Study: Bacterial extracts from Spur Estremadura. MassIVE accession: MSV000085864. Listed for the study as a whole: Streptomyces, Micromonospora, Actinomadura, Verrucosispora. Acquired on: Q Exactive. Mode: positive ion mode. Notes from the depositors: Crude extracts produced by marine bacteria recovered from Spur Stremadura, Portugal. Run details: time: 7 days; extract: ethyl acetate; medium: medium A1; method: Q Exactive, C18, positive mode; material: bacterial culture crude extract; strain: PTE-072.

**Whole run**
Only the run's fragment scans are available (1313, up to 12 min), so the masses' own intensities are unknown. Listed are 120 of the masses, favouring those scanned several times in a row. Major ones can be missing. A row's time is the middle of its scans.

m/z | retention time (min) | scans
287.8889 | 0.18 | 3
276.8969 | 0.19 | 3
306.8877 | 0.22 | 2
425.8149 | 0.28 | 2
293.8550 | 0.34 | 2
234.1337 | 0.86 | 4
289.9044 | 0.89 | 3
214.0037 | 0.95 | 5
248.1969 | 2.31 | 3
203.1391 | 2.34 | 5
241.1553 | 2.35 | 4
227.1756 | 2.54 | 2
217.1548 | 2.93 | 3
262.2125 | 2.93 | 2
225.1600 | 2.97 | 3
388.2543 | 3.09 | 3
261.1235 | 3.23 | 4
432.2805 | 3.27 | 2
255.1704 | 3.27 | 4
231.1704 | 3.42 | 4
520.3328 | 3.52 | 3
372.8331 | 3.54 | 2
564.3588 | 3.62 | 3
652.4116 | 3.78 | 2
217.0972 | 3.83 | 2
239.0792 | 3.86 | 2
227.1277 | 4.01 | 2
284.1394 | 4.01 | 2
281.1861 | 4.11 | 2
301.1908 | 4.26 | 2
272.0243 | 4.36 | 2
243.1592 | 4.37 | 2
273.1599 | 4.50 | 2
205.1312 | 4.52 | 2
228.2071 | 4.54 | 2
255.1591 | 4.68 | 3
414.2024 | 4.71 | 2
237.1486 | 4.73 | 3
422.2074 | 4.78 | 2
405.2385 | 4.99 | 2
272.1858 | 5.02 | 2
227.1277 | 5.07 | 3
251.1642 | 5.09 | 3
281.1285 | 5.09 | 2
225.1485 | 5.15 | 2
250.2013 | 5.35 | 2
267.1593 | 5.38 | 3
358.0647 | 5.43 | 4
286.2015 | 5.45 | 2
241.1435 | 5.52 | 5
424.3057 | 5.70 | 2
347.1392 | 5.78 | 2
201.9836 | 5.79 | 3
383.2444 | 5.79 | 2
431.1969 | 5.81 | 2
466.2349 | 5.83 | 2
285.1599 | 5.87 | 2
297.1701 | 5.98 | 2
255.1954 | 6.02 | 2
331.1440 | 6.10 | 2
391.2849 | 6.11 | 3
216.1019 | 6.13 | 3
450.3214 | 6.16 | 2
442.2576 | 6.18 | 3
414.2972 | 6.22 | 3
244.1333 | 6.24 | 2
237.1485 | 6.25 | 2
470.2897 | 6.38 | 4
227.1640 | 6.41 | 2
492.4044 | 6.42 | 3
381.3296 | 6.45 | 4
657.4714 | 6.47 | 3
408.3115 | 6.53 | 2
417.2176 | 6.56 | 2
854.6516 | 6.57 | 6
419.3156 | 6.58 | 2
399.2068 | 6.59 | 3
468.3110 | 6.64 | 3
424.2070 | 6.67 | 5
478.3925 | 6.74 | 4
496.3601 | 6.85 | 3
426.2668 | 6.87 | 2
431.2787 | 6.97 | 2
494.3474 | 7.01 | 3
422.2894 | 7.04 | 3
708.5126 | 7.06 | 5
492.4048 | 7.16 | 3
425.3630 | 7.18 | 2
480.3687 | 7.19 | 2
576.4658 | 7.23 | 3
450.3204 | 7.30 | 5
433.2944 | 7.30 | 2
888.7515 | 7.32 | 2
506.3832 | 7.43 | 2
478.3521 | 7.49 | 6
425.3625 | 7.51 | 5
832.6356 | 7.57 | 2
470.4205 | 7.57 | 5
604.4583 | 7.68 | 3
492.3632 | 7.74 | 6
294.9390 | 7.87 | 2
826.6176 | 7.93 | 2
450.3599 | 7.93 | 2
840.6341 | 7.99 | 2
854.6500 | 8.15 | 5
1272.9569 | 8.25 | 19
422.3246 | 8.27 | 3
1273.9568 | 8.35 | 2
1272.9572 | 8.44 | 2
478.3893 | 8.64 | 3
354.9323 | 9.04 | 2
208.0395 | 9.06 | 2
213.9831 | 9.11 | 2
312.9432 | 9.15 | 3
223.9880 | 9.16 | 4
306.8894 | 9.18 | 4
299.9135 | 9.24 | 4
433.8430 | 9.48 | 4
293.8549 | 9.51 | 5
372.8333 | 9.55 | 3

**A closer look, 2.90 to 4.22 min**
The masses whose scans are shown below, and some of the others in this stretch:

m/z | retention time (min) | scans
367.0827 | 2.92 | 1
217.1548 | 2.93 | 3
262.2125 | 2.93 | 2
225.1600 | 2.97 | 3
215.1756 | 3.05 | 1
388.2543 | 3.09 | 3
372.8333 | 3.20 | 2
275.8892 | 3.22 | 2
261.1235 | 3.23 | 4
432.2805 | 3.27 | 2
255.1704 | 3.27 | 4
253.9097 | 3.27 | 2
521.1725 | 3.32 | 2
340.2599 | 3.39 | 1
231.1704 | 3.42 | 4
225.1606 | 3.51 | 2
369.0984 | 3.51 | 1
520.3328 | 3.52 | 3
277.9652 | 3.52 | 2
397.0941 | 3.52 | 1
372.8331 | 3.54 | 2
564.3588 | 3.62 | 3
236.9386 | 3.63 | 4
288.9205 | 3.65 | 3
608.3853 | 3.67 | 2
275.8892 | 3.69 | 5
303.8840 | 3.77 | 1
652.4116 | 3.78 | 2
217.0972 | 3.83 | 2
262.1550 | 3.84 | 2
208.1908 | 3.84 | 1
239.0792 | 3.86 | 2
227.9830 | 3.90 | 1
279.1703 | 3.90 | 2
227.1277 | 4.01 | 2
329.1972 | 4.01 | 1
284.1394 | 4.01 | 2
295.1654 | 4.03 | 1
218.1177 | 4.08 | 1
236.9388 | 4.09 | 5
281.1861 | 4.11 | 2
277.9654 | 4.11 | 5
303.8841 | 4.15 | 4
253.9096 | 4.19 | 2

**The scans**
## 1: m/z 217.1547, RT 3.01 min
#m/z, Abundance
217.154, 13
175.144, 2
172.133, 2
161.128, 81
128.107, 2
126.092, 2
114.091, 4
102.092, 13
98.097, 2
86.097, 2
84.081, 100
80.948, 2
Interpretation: Ion C10H21N2O3+, likely [M+H]+ of C10H20N2O3; structure open. Class: Carboxylic acids and derivatives.
Assigned peaks:
  217.154 = C10H21N2O3+ (precursor)
  161.128 = C7H17N2O2+ loss of C3H4O
  114.091 = C6H12NO+
  102.092 = C5H12NO+
  84.081 = C5H10N+
Structure candidates for C10H20N2O3 [M+H]+, most likely first:
  CCC(=O)N(O)CCCCCNC(C)=O (in silico) (0.15)
  something else (0.85)

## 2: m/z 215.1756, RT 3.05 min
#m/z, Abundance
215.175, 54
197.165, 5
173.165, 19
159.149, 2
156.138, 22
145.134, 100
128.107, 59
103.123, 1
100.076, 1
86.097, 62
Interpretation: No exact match. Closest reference: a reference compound, CCC(=O)NCCCCCNC(C)=O ([M+H]+ 201.1598), shifted by +14.0157 (+CH2). So [M+H]+ of C11H22N2O2. Reads as one more CH2 (methylated form or homolog).
Assigned peaks:
  215.175 = C11H23N2O2+ (precursor)
  197.165 = C11H21N2O+ loss of H2O
  173.165 = C9H21N2O+ loss of C2H2O
  159.149 = C8H19N2O+ loss of C3H4O
  156.138 = C9H18NO+ loss of C2H5NO
  145.134 = C7H17N2O+ loss of C4H6O
  128.107 = C7H14NO+ loss of C4H9NO
  103.123 = C5H15N2+
  100.076 = C5H10NO+
  86.097 = C5H12N+

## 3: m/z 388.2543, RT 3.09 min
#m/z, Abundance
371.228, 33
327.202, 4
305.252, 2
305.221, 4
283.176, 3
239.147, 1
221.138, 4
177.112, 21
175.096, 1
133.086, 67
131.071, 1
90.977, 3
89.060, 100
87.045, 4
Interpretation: [M+NH4]+ of C16H34O9: Octaethylene glycol, OCCOCCOCCOCCOCCOCCOCCOCCO. Class: Organooxygen compounds.
Assigned peaks:
  371.228 = C16H35O9+ loss of NH3
  177.112 = C8H17O4+ (piece *CCOCCOCCOCCO)
  133.086 = C6H13O3+ (piece *CCOCCOCCO)
  89.060 = C4H9O2+ (piece *CCOCCO)
  87.045 = C4H7O2+
Structure candidates for C16H34O9 [M+NH4]+, most likely first:
  Octaethylene glycol, OCCOCCOCCOCCOCCOCCOCCOCCO (0.91)
  something else (0.09)

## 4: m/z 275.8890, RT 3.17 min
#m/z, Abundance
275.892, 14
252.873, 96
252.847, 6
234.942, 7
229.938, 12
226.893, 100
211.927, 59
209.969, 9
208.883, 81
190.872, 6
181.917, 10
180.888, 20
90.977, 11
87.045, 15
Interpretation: Likely inorganic or metal-containing ion.

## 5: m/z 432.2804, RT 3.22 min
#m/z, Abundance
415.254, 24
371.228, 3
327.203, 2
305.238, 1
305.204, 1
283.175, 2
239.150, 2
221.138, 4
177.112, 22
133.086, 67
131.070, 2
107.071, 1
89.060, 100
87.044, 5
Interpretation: Likely Nonaethylene glycol, OCCOCCOCCOCCOCCOCCOCCOCCOCCO (C18H38O10, [M+NH4]+). Class: Organooxygen compounds.
Assigned peaks:
  415.254 = C18H39O10+ loss of NH3
  177.112 = C8H17O4+ (piece *CCOCCOCCOCCO)
  133.086 = C6H13O3+ (piece *CCOCCOCCO)
  89.060 = C4H9O2+ (piece *CCOCCO)
  87.044 = C4H7O2+
Structure candidates for C18H38O10 [M+NH4]+, most likely first:
  Nonaethylene glycol, OCCOCCOCCOCCOCCOCCOCCOCCOCCO (0.88)
  something else (0.12)

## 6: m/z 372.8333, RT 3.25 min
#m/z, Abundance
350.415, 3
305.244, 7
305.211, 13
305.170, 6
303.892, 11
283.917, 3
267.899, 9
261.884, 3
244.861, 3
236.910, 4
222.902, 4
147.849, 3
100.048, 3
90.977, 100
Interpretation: Likely inorganic or metal-containing ion.

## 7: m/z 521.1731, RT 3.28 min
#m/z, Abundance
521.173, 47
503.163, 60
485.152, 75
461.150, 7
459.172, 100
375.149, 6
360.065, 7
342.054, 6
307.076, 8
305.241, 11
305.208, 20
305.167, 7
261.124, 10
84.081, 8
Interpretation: Mass differences fit H2O to 503.163, 2 H2O to 485.152. Small ions: 84.081 C5H10N+. No confident formula. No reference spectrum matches.

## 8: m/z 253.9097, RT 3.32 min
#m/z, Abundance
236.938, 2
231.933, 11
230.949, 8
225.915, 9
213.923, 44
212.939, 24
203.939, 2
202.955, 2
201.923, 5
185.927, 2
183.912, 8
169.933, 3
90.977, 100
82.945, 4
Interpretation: Likely inorganic or metal-containing ion.

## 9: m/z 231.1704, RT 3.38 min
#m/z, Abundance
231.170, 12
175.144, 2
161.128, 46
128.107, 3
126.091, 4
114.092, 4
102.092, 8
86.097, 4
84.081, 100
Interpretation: Ion C11H23N2O3+, likely [M+H]+ of C11H22N2O3; structure open.
Assigned peaks:
  231.170 = C11H23N2O3+ (precursor)
  161.128 = C7H17N2O2+ loss of C4H6O
  102.092 = C5H12NO+
  84.081 = C5H10N+

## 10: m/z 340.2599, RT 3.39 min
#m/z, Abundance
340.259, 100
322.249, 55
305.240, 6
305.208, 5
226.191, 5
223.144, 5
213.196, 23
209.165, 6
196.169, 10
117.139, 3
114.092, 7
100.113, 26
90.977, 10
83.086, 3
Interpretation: Ion C18H34N3O3+, likely [M+H]+ of C18H33N3O3; structure open. Class: Lactams.
Assigned peaks:
  340.259 = C18H34N3O3+ (precursor)
  322.249 = C18H32N3O2+ loss of H2O
  226.191 = C12H24N3O+
  223.144 = C12H19N2O2+
  213.196 = C12H25N2O+
  209.165 = C12H21N2O+
  196.169 = C12H22NO+
  117.139 = C6H17N2+
  114.092 = C6H12NO+
  100.113 = C6H14N+
  83.086 = C6H11+
Structure candidates for C18H33N3O3 [M+H]+, most likely first:
  O=C1CCCCCNC(=O)CCCCC(=O)NCCCCCCN1 (in silico) (0.18)
  O=C1CCCCCNC(=O)CCCCCNC(=O)CCCCCN1 (0.16)
  something else (0.66)

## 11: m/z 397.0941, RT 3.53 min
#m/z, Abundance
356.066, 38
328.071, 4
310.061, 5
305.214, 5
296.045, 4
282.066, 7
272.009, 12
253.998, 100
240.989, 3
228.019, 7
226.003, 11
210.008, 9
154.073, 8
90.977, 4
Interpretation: Reads as iron adduct ion (FeC17H25O7+).

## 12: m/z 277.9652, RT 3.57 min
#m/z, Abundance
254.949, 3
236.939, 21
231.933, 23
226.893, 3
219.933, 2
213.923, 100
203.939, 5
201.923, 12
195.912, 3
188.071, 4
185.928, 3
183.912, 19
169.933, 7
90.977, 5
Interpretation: Likely inorganic or metal-containing ion.

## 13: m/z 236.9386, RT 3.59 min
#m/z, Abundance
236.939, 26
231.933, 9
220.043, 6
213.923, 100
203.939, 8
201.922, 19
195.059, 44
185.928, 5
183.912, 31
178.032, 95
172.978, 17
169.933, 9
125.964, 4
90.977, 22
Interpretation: Likely inorganic or metal-containing ion.

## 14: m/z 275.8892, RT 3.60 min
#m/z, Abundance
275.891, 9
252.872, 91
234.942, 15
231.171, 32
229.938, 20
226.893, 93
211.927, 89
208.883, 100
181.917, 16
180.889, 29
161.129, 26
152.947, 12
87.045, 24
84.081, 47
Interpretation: Likely inorganic or metal-containing ion.

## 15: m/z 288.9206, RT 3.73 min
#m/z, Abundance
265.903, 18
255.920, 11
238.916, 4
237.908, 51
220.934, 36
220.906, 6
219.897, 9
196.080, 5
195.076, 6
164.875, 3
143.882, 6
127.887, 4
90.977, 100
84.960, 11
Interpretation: Likely inorganic or metal-containing ion.

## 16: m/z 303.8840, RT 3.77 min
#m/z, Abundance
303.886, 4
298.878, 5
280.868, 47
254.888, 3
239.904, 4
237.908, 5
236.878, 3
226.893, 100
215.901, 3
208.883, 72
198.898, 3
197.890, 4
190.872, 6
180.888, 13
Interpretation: Likely inorganic or metal-containing ion.

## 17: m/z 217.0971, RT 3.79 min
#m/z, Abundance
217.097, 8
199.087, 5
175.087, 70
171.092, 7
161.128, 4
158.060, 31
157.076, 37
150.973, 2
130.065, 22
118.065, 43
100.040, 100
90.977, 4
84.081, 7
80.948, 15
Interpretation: Ion formula C12H13N2O2+; adduct and structure open.
Assigned peaks:
  217.097 = C12H13N2O2+ (precursor)
  199.087 = C12H11N2O+ loss of H2O
  175.087 = C10H11N2O+ loss of C2H2O
  171.092 = C11H11N2+ loss of CH2O2
  158.060 = C10H8NO+ loss of C2H5NO
  157.076 = C10H9N2+ loss of C2H4O2
  130.065 = C9H8N+ loss of C3H5NO2
  118.065 = C8H8N+ loss of C4H5NO2
  100.040 = C4H6NO2+

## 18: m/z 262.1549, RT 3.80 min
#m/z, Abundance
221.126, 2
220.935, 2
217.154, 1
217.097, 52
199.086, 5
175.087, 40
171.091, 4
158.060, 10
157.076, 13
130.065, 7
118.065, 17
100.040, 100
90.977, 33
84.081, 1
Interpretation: Best ion formula, uncertain: C14H20N3O2+. Another ion of the same compound would help confirm this.
Assigned peaks:
  217.097 = C12H13N2O2+ loss of C2H7N
  199.086 = C12H11N2O+
  175.087 = C10H11N2O+ loss of C4H9NO
  158.060 = C10H8NO+
  157.076 = C10H9N2+
  130.065 = C9H8N+
  118.065 = C8H8N+
  100.040 = C4H6NO2+

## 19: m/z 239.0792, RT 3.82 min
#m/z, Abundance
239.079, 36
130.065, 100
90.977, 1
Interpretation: [M+Na]+ of C12H12N2O2; best candidate, uncertain: N-Acetyl-beta-oxotryptamine, CC(=O)NCC(=O)c1c[nH]c2ccccc12. Another ion of the same compound would help confirm this.
Assigned peaks:
  239.079 = C12H12N2NaO2+ (precursor)
  130.065 = C9H8N+

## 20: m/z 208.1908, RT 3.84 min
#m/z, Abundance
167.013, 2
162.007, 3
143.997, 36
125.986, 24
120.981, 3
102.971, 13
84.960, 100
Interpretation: Best ion formula, uncertain: C10H26NO3+. This spectrum alone may not be enough to confirm it. Some main peaks are unassigned, so the spectrum may be mixed.

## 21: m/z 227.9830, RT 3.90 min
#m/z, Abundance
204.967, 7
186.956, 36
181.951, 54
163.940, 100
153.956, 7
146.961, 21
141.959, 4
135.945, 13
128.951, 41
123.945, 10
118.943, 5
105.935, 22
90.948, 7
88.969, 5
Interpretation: Likely inorganic or metal-containing ion.

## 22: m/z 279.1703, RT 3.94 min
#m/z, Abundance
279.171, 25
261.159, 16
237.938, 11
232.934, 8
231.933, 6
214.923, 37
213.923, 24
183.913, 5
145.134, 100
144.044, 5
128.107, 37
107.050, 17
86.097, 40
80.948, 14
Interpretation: [M+H]+ of C15H22N2O3; a weak lead is N1-acetyl-N7-o-hydroxyphenylacetyl cadaverine, CC(=O)NCCCCCNC(=O)Cc1ccccc1O or something close to it. Class: Phenols.
Assigned peaks:
  279.171 = C15H23N2O3+ (precursor)
  261.159 = C15H21N2O2+ loss of H2O
  145.134 = C7H17N2O+
  144.044 = C9H6NO+
  128.107 = C7H14NO+
  107.050 = C7H7O+
  86.097 = C5H12N+
Structure candidates for C15H22N2O3 [M+H]+, most likely first:
  N1-acetyl-N7-o-hydroxyphenylacetyl cadaverine, CC(=O)NCCCCCNC(=O)Cc1ccccc1O (0.39)
  CC(=O)NCCCCCNC(=O)Cc1ccc(O)cc1 (in silico) (0.03)
  something else (0.58)

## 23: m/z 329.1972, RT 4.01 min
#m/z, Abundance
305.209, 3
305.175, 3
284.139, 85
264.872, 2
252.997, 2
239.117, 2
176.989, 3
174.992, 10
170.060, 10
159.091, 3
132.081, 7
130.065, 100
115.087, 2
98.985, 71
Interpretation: Mass differences fit C2H7N to 284.139. Small ions: 132.081 C9H10N+, 130.065 C9H8N+. No confident formula. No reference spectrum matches.

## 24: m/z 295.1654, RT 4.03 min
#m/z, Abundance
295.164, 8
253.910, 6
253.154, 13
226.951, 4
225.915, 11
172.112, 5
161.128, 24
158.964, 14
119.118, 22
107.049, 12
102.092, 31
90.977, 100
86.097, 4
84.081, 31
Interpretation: Best ion formula, uncertain: C15H23N2O4+. Another ion of the same compound would help confirm this.
Assigned peaks:
  295.164 = C15H23N2O4+ (precursor)
  253.154 = C13H21N2O3+ loss of C2H2O
  172.112 = C12H14N+
  161.128 = C7H17N2O2+
  119.118 = C5H15N2O+
  107.049 = C7H7O+
  102.092 = C5H12NO+
  86.097 = C5H12N+
  84.081 = C5H10N+

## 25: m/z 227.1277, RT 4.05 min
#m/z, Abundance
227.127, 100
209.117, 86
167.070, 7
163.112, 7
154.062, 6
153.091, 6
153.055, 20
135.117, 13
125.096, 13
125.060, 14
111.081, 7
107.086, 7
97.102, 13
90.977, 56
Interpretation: Ion C12H19O4+, likely [M+H]+ of C12H18O4; structure open.
Assigned peaks:
  227.127 = C12H19O4+ (precursor)
  209.117 = C12H17O3+ loss of H2O
  167.070 = C9H11O3+ loss of C3H8O
  163.112 = C11H15O+ loss of CH2O2 + H2O
  153.091 = C9H13O2+ loss of C3H6O2
  153.055 = C8H9O3+ loss of C4H10O
  135.117 = C10H15+ loss of C2H4O4
  125.096 = C8H13O+
  125.060 = C7H9O2+
  111.081 = C7H11O+
  107.086 = C8H11+
  97.102 = C7H13+
Structure candidates for C12H18O4 [M+H]+, most likely first:
  Cc1c(CCC(C)(C)O)oc(=O)c(C)c1O (in silico) (0.07)
  Diapopyrone, Cc1c(O)cc(CCC(C)C(C)O)oc1=O (0.05)
  something else (0.88)

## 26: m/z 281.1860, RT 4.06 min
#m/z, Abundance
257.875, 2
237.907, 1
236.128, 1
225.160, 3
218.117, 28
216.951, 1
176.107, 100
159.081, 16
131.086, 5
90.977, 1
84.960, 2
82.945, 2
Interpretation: Best ion formula, uncertain: C15H25N2O3+.
Assigned peaks:
  218.117 = C13H16NO2+
  176.107 = C11H14NO+
  131.086 = C10H11+

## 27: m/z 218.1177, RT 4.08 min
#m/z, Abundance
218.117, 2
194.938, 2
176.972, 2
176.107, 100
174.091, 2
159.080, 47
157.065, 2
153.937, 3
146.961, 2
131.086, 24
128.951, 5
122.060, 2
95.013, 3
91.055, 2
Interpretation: Ion formula C13H16NO2+; adduct and structure open.
Assigned peaks:
  218.117 = C13H16NO2+ (precursor)
  176.107 = C11H14NO+ loss of C2H2O
  159.080 = C11H11O+ loss of C2H5NO
  131.086 = C10H11+ loss of C3H5NO2

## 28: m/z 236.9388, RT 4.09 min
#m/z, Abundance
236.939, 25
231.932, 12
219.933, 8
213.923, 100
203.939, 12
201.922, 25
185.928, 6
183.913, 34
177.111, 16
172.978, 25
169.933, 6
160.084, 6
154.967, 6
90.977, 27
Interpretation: Likely inorganic or metal-containing ion.

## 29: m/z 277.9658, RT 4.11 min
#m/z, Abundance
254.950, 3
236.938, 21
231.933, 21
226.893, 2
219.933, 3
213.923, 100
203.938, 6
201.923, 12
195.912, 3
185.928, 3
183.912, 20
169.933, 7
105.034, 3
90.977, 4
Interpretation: Likely inorganic or metal-containing ion.

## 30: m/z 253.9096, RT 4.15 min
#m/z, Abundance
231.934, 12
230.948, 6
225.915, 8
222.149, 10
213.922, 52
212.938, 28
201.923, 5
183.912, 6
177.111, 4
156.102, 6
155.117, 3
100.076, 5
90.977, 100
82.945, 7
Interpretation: Likely inorganic or metal-containing ion.

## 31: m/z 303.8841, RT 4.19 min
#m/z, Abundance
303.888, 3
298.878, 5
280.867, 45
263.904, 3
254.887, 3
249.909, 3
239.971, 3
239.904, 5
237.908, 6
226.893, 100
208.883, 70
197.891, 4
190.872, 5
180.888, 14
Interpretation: Likely inorganic or metal-containing ion.

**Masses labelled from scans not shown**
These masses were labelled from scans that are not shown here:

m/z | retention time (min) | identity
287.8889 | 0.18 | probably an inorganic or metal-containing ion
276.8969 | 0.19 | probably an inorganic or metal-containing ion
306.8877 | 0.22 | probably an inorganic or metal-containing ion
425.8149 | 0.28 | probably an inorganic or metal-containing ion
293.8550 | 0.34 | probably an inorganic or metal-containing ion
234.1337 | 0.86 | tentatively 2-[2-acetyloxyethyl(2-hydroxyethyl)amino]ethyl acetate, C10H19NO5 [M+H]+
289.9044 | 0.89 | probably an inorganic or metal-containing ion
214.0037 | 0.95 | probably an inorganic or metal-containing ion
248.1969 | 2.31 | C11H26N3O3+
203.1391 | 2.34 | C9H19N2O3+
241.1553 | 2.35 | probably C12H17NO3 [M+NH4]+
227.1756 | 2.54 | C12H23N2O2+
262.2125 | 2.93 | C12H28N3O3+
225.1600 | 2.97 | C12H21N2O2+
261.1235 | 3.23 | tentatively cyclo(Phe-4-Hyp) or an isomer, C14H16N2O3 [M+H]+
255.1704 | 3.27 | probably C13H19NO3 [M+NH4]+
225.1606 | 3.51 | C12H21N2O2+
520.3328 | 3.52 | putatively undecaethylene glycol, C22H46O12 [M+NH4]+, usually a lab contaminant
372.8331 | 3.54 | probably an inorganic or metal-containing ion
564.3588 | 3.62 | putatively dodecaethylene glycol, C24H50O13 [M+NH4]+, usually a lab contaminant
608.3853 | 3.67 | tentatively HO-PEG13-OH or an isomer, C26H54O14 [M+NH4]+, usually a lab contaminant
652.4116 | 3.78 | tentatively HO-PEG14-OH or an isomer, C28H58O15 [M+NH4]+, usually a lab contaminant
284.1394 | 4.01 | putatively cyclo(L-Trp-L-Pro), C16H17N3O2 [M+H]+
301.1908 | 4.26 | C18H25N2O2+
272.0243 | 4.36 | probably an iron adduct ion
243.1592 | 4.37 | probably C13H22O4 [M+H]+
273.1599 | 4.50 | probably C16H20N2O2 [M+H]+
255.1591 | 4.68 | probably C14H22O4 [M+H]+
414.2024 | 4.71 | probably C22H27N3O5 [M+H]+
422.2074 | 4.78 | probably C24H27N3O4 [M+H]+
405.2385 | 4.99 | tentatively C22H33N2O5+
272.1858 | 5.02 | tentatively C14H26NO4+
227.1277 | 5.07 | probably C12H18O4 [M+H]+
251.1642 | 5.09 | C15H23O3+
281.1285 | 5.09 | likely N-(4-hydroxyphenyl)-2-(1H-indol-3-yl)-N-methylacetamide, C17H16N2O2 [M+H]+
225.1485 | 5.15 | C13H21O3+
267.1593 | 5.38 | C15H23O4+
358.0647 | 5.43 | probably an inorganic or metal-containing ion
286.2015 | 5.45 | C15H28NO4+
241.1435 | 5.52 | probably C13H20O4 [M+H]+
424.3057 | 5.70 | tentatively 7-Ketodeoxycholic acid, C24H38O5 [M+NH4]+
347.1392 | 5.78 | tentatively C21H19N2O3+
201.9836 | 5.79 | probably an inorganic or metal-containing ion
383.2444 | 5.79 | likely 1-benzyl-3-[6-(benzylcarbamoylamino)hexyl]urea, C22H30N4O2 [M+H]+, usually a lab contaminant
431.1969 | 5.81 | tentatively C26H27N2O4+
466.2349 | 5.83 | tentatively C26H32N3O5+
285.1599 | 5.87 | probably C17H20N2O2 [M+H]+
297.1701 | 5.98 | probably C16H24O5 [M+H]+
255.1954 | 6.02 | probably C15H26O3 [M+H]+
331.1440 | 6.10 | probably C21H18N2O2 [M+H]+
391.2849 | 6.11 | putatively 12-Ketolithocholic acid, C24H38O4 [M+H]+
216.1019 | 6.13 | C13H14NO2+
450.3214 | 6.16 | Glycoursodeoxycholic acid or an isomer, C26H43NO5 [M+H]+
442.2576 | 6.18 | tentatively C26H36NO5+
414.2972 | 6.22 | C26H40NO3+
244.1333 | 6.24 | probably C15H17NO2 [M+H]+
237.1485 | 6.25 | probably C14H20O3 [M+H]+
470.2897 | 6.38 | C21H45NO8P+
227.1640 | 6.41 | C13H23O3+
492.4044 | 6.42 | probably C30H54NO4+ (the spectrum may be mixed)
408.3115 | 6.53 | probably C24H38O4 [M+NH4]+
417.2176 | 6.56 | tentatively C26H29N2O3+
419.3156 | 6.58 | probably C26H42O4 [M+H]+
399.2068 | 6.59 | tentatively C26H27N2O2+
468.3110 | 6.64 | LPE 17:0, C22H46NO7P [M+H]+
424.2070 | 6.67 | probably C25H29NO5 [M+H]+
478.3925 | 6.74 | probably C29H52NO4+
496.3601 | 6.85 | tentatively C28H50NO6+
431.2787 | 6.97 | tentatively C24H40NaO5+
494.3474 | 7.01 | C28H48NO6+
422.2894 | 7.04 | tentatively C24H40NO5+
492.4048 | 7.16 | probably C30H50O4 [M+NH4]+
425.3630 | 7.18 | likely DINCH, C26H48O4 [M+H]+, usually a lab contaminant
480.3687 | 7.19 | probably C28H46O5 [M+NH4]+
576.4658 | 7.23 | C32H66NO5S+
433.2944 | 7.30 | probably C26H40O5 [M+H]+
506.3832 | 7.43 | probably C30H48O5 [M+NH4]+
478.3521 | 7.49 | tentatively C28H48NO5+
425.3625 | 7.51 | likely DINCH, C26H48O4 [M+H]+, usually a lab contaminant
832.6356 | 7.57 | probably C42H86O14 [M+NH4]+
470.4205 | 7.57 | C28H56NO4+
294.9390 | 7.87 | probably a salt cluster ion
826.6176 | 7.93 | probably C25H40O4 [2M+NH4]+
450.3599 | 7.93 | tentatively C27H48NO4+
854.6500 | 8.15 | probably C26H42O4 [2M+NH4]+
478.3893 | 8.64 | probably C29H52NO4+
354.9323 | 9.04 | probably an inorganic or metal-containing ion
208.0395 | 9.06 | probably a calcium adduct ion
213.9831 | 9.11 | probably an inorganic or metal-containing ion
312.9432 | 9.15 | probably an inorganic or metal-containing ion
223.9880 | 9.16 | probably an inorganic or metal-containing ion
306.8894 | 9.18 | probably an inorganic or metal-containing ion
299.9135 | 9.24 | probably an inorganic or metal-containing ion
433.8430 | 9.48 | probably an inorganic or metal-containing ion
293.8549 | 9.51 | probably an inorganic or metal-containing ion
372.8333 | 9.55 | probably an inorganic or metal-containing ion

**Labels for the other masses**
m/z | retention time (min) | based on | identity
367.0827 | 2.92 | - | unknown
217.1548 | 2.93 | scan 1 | probably C10H20N2O3 [M+H]+
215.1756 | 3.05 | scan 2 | probably C11H22N2O2 [M+H]+
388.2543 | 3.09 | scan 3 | Octaethylene glycol, C16H34O9 [M+NH4]+, usually a lab contaminant
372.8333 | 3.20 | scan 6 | probably an inorganic or metal-containing ion
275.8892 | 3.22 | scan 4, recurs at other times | probably an inorganic or metal-containing ion (perhaps background, or a peak's tail)
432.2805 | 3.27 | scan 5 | likely Nonaethylene glycol, C18H38O10 [M+NH4]+, usually a lab contaminant
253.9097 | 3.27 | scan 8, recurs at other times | probably an inorganic or metal-containing ion (perhaps background, or a peak's tail)
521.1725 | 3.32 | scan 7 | unknown
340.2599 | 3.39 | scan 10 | probably C18H33N3O3 [M+H]+
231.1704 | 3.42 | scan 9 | probably C11H22N2O3 [M+H]+
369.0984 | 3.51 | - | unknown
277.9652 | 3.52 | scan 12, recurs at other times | probably an inorganic or metal-containing ion (perhaps background, or a peak's tail)
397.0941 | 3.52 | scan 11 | probably an iron adduct ion
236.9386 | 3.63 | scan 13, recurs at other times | probably an inorganic or metal-containing ion (perhaps background, or a peak's tail)
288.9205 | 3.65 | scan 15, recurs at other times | probably an inorganic or metal-containing ion (perhaps background, or a peak's tail)
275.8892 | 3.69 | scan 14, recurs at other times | probably an inorganic or metal-containing ion (perhaps background, or a peak's tail)
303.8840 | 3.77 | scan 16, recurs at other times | probably an inorganic or metal-containing ion (perhaps background, or a peak's tail)
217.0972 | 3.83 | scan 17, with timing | probably [M+H]+ of the molecule that gives 239.0792 (tentatively N-Acetyl-beta-oxotryptamine)
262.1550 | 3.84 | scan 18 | tentatively C14H20N3O2+
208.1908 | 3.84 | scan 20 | tentatively C10H26NO3+ (the spectrum may be mixed)
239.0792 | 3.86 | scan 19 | tentatively N-Acetyl-beta-oxotryptamine, C12H12N2O2 [M+Na]+
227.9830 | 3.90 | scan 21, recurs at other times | probably an inorganic or metal-containing ion (perhaps background, or a peak's tail)
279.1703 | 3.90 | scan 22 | tentatively N1-acetyl-N7-o-hydroxyphenylacetyl cadaverine or an isomer, C15H22N2O3 [M+H]+
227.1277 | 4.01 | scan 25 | probably C12H18O4 [M+H]+
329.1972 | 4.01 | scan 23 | unknown
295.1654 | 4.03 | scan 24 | tentatively C15H23N2O4+
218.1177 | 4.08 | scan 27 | C13H16NO2+
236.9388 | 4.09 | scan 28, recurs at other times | probably an inorganic or metal-containing ion (perhaps background, or a peak's tail)
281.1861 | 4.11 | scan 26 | tentatively C15H25N2O3+
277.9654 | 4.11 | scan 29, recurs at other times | probably an inorganic or metal-containing ion (perhaps background, or a peak's tail)
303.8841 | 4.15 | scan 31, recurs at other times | probably an inorganic or metal-containing ion (perhaps background, or a peak's tail)
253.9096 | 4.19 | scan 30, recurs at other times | probably an inorganic or metal-containing ion (perhaps background, or a peak's tail)
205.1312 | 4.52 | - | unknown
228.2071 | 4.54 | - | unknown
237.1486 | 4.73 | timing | probably [M+H-H2O]+ of the molecule that gives 255.1591 (C14H22O4)
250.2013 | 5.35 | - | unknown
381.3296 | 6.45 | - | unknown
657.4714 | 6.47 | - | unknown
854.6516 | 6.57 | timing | probably [2M+NH4]+ of the molecule that gives 419.3156 (C26H42O4)
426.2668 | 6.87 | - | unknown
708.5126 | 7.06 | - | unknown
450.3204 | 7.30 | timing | probably [M+NH4]+ of the molecule that gives 433.2944 (C26H40O5)
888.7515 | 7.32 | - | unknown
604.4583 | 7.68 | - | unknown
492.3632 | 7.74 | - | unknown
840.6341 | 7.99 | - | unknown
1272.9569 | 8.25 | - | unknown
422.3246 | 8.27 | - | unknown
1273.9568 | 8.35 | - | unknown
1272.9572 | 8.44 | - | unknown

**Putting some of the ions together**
- At 3.86 min, 2 masses probably come from one molecule, tentatively N-Acetyl-beta-oxotryptamine (C12H12N2O2): 239.0792 [M+Na]+ and 217.0972 [M+H]+.
- At 4.68 min, 2 masses probably come from one molecule, C14H22O4: 255.1591 [M+H]+ and 237.1486 [M+H-H2O]+.
- At 6.58 min, 2 masses probably come from one molecule, C26H42O4: 419.3156 [M+H]+ and 854.6516 [2M+NH4]+.
- At 7.30 min, 2 masses probably come from one molecule, C26H40O5: 433.2944 [M+H]+ and 450.3204 [M+NH4]+.